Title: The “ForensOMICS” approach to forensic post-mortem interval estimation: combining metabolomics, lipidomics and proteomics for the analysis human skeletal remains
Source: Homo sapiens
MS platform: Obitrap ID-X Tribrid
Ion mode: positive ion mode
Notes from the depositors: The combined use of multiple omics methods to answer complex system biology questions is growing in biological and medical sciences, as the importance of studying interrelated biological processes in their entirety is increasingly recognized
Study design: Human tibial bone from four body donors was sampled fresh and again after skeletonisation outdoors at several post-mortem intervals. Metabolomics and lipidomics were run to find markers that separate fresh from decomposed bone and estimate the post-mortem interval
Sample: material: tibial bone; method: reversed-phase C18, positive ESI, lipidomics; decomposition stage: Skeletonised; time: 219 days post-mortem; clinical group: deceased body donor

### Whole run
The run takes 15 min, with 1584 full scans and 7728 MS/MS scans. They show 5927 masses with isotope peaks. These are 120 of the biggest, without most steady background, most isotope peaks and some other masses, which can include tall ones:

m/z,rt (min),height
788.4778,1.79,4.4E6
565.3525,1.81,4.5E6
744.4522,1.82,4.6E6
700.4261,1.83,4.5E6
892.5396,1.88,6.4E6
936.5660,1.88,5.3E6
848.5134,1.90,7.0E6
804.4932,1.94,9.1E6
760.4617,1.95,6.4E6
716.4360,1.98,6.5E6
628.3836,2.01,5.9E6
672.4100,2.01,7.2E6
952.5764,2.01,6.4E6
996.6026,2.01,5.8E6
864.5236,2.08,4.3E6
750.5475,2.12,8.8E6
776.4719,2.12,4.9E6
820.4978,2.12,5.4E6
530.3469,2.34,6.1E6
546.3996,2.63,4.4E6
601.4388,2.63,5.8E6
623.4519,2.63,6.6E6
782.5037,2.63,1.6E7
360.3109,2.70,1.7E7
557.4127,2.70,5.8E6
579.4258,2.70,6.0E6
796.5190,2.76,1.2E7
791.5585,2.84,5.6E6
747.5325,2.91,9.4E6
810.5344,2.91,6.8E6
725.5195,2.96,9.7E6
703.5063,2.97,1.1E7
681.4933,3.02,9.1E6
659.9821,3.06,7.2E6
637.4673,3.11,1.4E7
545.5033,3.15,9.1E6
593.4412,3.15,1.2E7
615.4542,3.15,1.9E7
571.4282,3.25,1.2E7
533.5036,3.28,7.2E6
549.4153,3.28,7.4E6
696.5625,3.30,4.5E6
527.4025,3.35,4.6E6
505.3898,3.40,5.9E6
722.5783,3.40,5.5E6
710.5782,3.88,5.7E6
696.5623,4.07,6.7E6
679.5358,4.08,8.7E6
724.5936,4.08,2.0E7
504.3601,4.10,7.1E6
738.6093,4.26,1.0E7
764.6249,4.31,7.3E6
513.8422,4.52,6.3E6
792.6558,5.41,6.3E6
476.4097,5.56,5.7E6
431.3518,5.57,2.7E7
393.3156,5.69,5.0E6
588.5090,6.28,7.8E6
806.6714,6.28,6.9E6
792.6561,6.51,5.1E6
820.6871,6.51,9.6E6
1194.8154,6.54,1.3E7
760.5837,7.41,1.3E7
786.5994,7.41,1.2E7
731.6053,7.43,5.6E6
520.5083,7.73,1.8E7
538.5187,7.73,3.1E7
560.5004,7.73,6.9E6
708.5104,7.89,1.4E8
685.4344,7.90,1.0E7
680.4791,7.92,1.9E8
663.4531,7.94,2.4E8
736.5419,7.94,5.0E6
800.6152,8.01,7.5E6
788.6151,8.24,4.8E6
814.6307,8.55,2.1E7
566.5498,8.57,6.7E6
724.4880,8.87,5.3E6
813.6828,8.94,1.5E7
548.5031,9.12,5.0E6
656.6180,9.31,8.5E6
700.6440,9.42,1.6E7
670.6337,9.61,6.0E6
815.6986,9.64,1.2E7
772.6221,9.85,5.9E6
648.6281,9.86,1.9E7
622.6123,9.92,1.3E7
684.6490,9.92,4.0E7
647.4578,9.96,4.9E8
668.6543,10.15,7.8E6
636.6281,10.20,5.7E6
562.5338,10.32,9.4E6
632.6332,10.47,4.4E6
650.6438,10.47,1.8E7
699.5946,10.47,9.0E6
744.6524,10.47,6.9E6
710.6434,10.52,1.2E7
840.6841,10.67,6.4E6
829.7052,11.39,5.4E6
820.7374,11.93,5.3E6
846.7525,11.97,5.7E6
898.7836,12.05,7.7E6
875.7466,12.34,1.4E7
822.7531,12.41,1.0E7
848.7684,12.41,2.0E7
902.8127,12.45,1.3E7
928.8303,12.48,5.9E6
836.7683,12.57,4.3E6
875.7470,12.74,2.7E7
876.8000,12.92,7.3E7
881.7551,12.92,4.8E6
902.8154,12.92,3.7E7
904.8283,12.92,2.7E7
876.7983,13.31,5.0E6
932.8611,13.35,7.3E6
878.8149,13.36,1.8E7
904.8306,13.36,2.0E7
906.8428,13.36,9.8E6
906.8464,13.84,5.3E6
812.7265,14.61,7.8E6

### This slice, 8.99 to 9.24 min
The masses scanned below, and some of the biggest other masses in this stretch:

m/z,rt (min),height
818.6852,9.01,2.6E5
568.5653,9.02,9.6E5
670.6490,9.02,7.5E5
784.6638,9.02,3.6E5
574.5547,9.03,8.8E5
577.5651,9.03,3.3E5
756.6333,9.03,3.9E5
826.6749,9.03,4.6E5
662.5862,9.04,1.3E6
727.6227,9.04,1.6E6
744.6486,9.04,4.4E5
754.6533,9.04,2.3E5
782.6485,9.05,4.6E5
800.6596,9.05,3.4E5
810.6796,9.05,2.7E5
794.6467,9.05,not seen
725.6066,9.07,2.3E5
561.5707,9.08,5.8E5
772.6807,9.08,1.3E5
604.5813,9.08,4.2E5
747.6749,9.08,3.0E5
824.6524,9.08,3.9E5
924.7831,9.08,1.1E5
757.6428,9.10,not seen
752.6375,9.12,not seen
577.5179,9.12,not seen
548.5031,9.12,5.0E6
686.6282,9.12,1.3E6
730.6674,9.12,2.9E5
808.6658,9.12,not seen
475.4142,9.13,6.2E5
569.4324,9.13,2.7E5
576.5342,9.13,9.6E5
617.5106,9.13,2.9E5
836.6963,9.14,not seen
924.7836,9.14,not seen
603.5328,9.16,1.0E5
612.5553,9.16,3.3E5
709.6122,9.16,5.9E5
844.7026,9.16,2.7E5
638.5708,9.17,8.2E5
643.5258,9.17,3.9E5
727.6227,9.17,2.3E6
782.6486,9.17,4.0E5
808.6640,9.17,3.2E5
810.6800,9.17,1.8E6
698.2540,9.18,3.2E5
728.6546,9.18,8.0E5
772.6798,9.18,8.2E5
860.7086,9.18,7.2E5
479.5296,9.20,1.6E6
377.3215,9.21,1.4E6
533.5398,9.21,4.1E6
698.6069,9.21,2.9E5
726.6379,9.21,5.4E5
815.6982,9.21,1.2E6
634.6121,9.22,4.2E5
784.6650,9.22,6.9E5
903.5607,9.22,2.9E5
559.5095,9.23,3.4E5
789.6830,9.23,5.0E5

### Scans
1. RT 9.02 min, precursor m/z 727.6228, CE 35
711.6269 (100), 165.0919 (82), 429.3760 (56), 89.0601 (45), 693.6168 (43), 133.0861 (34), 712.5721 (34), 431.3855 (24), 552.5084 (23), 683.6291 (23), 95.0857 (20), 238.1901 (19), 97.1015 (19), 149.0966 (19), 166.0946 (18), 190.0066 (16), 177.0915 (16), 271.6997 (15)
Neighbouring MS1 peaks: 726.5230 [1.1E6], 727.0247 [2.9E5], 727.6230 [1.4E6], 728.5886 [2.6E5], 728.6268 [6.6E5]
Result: Best ion formula, uncertain: C47H83O5+.

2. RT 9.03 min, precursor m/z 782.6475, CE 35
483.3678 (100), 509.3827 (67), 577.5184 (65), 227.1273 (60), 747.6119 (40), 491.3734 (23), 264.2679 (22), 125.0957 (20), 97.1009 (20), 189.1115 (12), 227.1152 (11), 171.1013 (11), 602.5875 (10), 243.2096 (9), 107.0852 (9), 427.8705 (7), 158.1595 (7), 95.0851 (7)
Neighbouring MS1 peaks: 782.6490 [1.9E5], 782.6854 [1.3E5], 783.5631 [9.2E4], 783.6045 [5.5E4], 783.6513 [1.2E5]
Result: Composition C46H88NO8+; not identified further. Class: Glycerolipids.
Peak assignments:
- 95.0851: C7H11+
- 97.1009: C7H13+
- 107.0852: C8H11+
- 125.0957: C8H13O+
- 171.1013: C9H15O3+
- 189.1115: C9H17O4+
- 227.1152: C11H17NO4+•
- 227.1273: C12H19O4+
- 243.2096: C18H27+
- 264.2679: C18H34N+
- 483.3678: C28H51O6+
- 509.3827: C30H53O6+
- 577.5184: C37H69O4+
- 602.5875: C40H76NO2+
- 747.6119: C46H83O7+ (loss of H2O + NH3)

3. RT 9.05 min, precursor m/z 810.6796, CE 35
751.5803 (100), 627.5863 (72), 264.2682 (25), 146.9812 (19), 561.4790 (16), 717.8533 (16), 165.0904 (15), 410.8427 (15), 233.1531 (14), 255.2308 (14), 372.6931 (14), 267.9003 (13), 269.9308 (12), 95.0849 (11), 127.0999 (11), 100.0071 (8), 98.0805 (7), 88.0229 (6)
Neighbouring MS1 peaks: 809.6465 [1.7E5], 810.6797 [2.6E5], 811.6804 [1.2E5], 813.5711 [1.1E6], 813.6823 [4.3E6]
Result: Best ion formula, uncertain: C48H92NO8+.

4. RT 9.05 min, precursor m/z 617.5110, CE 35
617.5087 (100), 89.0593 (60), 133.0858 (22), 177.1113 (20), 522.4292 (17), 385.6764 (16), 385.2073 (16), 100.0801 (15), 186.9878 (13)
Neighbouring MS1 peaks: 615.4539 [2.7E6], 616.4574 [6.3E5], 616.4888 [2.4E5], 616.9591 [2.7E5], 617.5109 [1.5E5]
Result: Best ion formula, uncertain: C39H69O5+. A better scan would help confirm this. The spectrum may be mixed.

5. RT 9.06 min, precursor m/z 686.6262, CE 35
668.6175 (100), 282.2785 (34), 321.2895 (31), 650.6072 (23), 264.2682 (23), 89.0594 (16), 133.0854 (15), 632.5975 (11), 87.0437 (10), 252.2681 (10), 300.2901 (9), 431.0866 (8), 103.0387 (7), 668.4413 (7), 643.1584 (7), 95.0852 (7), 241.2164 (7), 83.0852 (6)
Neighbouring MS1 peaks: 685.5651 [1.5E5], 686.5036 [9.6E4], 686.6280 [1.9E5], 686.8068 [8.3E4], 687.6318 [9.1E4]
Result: A weak lead: Cer 41:0;O5, C41H83NO6, [M+H]+.
Peak assignments:
- 83.0852: C6H11+
- 87.0437: C4H7O2+
- 95.0852: C7H11+
- 103.0387: C4H7O3+
- 241.2164: C15H29O2+
- 252.2681: C17H34N+
- 264.2682: C18H34N+
- 282.2785: C18H36NO+
- 632.5975: C41H78NO3+ (loss of 3 H2O)
- 650.6072: C41H80NO4+ (loss of 2 H2O)
- 668.6175: C41H82NO5+ (loss of H2O)

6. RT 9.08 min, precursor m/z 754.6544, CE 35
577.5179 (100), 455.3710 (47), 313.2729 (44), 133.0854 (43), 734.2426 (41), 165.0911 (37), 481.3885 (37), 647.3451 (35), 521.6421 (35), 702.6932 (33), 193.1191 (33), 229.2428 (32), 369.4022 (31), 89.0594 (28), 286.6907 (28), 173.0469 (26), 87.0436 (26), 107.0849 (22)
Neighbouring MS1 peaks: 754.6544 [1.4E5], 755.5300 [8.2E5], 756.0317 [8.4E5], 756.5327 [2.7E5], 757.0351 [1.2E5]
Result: Composition C45H88NO7+; not identified further. Class: Glycerolipids. A better scan would help confirm this.
Peak assignments:
- 87.0436: C4H7O2+
- 107.0849: C8H11+
- 165.0911: C10H13O2+
- 173.0469: C10H7NO2+•
- 313.2729: C19H37O3+
- 455.3710: C27H51O5+
- 481.3885: C29H53O5+
- 577.5179: C37H69O4+

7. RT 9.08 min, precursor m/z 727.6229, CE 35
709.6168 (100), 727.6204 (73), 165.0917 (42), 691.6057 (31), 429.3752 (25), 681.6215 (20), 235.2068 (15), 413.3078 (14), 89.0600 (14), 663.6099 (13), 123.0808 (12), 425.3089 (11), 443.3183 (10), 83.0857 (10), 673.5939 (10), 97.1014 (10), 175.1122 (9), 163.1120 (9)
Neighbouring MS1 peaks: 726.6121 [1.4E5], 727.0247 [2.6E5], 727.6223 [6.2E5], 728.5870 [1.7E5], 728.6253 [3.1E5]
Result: Best ion formula, uncertain: C47H83O5+. A better scan would help confirm this.

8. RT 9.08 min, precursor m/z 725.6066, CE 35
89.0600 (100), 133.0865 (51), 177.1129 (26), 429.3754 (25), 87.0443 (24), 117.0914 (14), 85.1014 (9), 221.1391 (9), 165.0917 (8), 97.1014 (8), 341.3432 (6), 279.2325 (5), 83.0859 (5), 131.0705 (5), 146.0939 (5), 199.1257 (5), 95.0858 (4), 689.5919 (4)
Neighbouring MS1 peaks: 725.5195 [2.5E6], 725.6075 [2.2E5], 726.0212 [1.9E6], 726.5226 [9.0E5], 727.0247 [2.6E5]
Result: Fragments with one fitting formula: 97.1014 C7H13+, 89.0600 C4H9O2+, 87.0443 C4H7O2+, 85.1014 C6H13+, 83.0859 C6H11+. The spectrum may be mixed.

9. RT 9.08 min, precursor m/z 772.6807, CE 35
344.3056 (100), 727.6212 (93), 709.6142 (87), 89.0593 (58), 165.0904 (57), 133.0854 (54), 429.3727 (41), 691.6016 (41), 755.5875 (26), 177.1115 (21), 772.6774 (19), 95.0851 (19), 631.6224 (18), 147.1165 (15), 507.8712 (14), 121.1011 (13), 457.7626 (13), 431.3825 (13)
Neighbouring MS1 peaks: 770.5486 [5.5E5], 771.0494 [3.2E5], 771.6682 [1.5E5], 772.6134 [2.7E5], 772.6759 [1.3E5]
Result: Best ion formula, uncertain: C49H90NO5+. The spectrum may be mixed.
Peak assignments:
- 95.0851: C7H11+
- 121.1011: C9H13+
- 147.1165: C11H15+
- 165.0904: C10H13O2+
- 344.3056: C24H40O+•
- 429.3727: C29H49O2+
- 691.6016: C47H79O3+
- 727.6212: C47H83O5+ (loss of C2H7N)
- 772.6774: C49H90NO5+ precursor

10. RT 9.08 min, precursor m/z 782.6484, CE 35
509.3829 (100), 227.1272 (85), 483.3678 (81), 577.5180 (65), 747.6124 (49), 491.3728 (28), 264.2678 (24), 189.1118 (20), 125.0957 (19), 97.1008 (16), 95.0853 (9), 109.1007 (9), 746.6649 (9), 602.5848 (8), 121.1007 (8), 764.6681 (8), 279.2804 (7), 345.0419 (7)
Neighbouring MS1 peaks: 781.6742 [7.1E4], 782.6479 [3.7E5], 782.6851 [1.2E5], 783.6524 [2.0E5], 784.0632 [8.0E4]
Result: Composition C46H88NO8+; not identified further. Class: Glycerolipids.
Peak assignments:
- 95.0853: C7H11+
- 97.1008: C7H13+
- 109.1007: C8H13+
- 121.1007: C9H13+
- 125.0957: C8H13O+
- 189.1118: C9H17O4+
- 227.1272: C12H19O4+
- 264.2678: C18H34N+
- 483.3678: C28H51O6+
- 509.3829: C30H53O6+
- 577.5180: C37H69O4+
- 602.5848: C40H76NO2+
- 747.6124: C46H83O7+ (loss of H2O + NH3)

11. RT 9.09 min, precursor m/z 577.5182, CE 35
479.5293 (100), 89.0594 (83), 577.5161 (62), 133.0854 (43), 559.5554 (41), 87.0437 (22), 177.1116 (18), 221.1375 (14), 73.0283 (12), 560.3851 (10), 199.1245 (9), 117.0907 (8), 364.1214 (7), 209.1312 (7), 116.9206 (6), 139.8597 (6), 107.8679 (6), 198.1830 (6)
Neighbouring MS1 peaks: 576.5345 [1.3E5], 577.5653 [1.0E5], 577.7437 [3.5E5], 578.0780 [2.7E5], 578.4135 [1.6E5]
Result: Composition C37H69O4+; not identified further. Class: Glycerolipids. A better scan would help confirm this.
Peak assignments:
- 73.0283: C3H5O2+
- 87.0437: C4H7O2+
- 117.0907: C6H13O2+
- 209.1312: C16H17+
- 577.5161: C37H69O4+ precursor

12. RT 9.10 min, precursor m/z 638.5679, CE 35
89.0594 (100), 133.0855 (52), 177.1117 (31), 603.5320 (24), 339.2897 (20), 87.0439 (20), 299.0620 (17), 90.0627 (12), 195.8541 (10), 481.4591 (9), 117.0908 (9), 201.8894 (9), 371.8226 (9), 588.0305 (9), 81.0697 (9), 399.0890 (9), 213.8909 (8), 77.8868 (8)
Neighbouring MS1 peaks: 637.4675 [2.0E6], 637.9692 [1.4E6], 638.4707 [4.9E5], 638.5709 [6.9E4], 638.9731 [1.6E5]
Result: C39H76NO5+; most likely C39H72O5 as [M+NH4]+. No structure assigned. The spectrum may be mixed.
Peak assignments:
- 81.0697: C6H9+
- 87.0439: C4H7O2+
- 117.0908: C6H13O2+
- 339.2897: C21H39O3+
- 481.4591: C31H61O3+
- 603.5320: C39H71O4+ (loss of H2O + NH3)

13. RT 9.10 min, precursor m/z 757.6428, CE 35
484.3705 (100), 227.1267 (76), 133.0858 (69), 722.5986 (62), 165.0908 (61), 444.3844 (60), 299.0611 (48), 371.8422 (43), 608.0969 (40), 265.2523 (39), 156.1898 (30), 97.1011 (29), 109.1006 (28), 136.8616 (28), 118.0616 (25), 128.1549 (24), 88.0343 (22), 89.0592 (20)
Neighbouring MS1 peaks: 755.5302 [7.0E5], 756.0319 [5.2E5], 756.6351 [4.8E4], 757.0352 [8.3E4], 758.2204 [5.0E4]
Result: Fragments with one fitting formula: 165.0908 C10H13O2+, 109.1006 C8H13+, 97.1011 C7H13+, 89.0592 C4H9O2+.

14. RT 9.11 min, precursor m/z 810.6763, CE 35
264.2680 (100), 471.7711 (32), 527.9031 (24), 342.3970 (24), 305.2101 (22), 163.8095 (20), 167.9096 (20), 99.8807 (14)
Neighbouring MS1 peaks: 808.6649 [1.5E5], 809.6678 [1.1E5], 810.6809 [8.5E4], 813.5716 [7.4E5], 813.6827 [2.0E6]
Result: Fragments are those of a hexosylceramide. Mass fits HexCer 18:1;O2/24:1, C48H91NO8, as [M+H]+.
Peak assignments:
- 264.2680: C18H34N+
- 305.2101: C19H29O3+

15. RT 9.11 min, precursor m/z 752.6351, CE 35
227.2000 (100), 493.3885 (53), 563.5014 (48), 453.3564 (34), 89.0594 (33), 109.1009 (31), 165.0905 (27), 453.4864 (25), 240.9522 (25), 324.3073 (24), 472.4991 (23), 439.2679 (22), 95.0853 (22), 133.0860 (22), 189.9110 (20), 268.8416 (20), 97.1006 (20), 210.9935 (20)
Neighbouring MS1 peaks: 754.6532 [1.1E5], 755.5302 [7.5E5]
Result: Best ion formula, uncertain: C45H86NO7+. A better scan would help confirm this.
Peak assignments:
- 95.0853: C7H11+
- 97.1006: C7H13+
- 109.1009: C8H13+
- 165.0905: C10H13O2+
- 227.2000: C14H27O2+
- 453.3564: C27H49O5+
- 493.3885: C30H53O5+
- 563.5014: C36H67O4+

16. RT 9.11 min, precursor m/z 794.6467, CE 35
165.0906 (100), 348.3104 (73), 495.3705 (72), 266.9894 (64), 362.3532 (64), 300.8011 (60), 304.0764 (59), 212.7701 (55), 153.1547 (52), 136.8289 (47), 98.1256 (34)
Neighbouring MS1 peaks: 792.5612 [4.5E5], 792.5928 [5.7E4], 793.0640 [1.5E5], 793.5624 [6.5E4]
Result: Composition C47H88NO8+; not identified further. A better scan would help confirm this.

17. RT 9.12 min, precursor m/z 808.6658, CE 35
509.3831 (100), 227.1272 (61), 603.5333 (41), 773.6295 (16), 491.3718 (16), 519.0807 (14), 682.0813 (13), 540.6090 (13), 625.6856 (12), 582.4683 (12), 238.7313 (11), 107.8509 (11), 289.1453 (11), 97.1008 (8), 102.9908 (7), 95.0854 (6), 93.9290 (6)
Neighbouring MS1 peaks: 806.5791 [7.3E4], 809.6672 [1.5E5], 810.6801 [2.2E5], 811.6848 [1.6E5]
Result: Best ion formula, uncertain: C48H90NO8+.
Peak assignments:
- 95.0854: C7H11+
- 97.1008: C7H13+
- 227.1272: C12H19O4+
- 289.1453: C20H19NO+•
- 491.3718: C30H51O5+
- 509.3831: C30H53O6+
- 603.5333: C39H71O4+
- 773.6295: C48H85O7+ (loss of H2O + NH3)

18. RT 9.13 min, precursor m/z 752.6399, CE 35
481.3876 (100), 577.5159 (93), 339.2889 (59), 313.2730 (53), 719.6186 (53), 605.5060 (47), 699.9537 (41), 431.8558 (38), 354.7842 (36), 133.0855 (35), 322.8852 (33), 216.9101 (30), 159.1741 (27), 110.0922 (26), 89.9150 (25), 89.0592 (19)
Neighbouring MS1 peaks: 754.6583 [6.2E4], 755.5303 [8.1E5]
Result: Best ion formula, uncertain: C45H86NO7+.
Peak assignments:
- 159.1741: C10H23O+
- 313.2730: C19H37O3+
- 339.2889: C21H39O3+
- 481.3876: C29H53O5+
- 577.5159: C37H69O4+

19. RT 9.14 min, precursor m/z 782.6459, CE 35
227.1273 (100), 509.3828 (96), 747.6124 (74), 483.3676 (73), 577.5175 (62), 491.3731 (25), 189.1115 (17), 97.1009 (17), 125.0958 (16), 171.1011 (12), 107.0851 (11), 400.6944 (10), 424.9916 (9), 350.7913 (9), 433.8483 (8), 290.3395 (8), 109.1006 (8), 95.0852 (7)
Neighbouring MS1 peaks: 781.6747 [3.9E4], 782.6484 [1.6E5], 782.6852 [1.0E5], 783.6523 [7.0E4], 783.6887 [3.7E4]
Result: Best ion formula, uncertain: C46H88NO8+.
Peak assignments:
- 95.0852: C7H11+
- 97.1009: C7H13+
- 107.0851: C8H11+
- 109.1006: C8H13+
- 125.0958: C8H13O+
- 171.1011: C9H15O3+
- 189.1115: C9H17O4+
- 227.1273: C12H19O4+
- 483.3676: C28H51O6+
- 509.3828: C30H53O6+
- 577.5175: C37H69O4+
- 747.6124: C46H83O7+ (loss of H2O + NH3)

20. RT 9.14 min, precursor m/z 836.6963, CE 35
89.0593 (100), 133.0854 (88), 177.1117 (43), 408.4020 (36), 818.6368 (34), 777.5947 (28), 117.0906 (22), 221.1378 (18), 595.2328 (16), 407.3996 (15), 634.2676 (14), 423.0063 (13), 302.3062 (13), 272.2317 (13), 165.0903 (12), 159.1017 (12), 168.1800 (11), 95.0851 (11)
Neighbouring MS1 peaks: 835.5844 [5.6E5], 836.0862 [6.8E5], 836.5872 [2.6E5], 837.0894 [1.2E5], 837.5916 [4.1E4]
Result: Best ion formula, uncertain: C50H94NO8+.
Peak assignments:
- 95.0851: C7H11+
- 117.0906: C6H13O2+
- 159.1017: C8H15O3+
- 165.0903: C10H13O2+

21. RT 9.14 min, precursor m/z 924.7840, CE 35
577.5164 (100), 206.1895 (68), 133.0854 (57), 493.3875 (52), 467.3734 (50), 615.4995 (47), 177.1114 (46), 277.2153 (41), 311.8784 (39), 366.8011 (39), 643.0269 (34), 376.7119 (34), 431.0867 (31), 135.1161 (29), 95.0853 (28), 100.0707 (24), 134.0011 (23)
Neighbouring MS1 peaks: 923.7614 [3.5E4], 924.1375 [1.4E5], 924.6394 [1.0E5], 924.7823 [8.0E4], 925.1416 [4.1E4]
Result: Best ion formula, uncertain: C55H106NO9+. A better scan would help confirm this. The spectrum may be mixed.
Peak assignments:
- 95.0853: C7H11+
- 135.1161: C10H15+
- 206.1895: C14H24N+
- 277.2153: C18H29O2+
- 467.3734: C28H51O5+
- 493.3875: C30H53O5+
- 577.5164: C37H69O4+

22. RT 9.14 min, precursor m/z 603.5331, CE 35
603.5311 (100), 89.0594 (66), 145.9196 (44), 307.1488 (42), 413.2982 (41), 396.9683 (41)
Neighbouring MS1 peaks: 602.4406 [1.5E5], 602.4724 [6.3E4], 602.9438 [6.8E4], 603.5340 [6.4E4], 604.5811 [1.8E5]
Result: Composition C39H71O4+; not identified further. A better scan would help confirm this. The spectrum may be mixed.

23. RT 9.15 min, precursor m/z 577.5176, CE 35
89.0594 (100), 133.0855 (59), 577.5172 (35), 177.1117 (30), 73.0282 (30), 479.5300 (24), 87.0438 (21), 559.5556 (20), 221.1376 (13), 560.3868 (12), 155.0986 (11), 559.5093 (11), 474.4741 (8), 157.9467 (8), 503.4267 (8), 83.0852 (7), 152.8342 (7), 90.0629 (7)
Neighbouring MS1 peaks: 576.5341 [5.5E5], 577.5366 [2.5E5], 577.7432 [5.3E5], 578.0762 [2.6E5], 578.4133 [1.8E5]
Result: Composition C37H69O4+; not identified further. Class: Glycerolipids. A better scan would help confirm this.
Peak assignments:
- 73.0282: C3H5O2+
- 83.0852: C6H11+
- 87.0438: C4H7O2+
- 577.5172: C37H69O4+ precursor

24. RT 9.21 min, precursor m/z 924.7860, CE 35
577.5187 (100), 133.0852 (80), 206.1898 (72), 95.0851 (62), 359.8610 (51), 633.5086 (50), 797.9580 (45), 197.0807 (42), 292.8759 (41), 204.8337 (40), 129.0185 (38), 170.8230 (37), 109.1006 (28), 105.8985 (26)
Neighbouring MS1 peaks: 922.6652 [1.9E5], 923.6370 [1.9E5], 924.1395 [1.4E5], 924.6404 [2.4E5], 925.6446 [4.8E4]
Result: Best ion formula, uncertain: C55H106NO9+. A better scan would help confirm this.
Peak assignments:
- 95.0851: C7H11+
- 109.1006: C8H13+
- 129.0185: C5H5O4+
- 197.0807: C10H13O4+
- 206.1898: C14H24N+
- 577.5187: C37H69O4+

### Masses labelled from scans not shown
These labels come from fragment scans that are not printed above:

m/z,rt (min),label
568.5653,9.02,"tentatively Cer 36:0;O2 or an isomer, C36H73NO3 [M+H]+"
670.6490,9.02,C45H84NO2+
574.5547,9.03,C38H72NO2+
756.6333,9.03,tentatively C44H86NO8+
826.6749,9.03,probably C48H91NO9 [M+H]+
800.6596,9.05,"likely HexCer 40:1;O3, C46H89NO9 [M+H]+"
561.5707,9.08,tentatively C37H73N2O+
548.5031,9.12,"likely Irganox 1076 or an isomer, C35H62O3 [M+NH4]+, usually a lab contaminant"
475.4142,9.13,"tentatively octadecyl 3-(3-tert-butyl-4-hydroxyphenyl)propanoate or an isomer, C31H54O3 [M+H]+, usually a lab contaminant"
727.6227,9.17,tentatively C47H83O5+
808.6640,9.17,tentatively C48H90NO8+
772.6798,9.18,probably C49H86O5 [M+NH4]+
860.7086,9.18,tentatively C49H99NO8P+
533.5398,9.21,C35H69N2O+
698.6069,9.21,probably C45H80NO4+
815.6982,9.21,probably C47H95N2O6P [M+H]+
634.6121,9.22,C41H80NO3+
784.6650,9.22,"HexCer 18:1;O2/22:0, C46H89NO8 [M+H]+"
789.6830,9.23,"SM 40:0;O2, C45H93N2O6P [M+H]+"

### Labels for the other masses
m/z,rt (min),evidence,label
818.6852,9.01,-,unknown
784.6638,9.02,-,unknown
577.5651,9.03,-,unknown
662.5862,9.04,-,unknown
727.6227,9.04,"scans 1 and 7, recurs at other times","tentatively C47H83O5+ (perhaps background, or a peak's tail)"
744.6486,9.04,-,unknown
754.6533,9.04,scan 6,probably C45H88NO7+
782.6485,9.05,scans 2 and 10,C46H88NO8+
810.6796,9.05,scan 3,tentatively C48H92NO8+
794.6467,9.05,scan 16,"probably C47H88NO8+ (not in the survey scan, so doubtful)"
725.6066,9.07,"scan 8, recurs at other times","unknown (perhaps background, or a peak's tail)"
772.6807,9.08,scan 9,tentatively C49H90NO5+ (the spectrum may be mixed)
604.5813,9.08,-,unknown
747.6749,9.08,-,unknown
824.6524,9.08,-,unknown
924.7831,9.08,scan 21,tentatively C55H106NO9+ (the spectrum may be mixed)
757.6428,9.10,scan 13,unknown
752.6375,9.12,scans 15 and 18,"tentatively C45H86NO7+ (not in the survey scan, so doubtful)"
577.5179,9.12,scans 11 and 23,"probably C37H69O4+ (not in the survey scan, so doubtful)"
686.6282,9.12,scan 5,"tentatively Cer 41:0;O5, C41H83NO6 [M+H]+"
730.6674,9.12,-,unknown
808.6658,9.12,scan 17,"tentatively C48H90NO8+ (not in the survey scan, so doubtful)"
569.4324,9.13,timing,"probably [M+K]+ of the molecule that gives 548.5031 (likely Irganox 1076 or an isomer), usually a lab contaminant"
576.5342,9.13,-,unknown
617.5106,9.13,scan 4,tentatively C39H69O5+ (the spectrum may be mixed)
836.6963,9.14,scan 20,"tentatively C50H94NO8+ (not in the survey scan, so doubtful)"
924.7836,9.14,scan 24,"tentatively C55H106NO9+ (not in the survey scan, so doubtful)"
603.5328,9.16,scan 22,probably C39H71O4+ (the spectrum may be mixed)
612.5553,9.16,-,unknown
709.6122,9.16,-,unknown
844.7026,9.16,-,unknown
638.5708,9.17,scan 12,probably C39H72O5 [M+NH4]+ (the spectrum may be mixed)
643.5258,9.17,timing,probably [M+Na]+ of the molecule that gives 638.5708 (C39H72O5)
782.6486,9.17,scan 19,tentatively C46H88NO8+
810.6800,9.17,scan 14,"HexCer 18:1;O2/24:1, C48H91NO8 [M+H]+"
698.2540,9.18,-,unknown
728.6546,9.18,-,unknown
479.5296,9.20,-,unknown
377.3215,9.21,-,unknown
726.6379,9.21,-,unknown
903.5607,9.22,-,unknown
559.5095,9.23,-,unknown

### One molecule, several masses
- At 9.12 min, 2 masses probably come from one molecule, likely Irganox 1076 or an isomer (C35H62O3), usually a lab contaminant: 548.5031 [M+NH4]+ and 569.4324 [M+K]+.
- At 9.17 min, 2 masses probably come from one molecule, C39H72O5: 638.5708 [M+NH4]+ and 643.5258 [M+Na]+.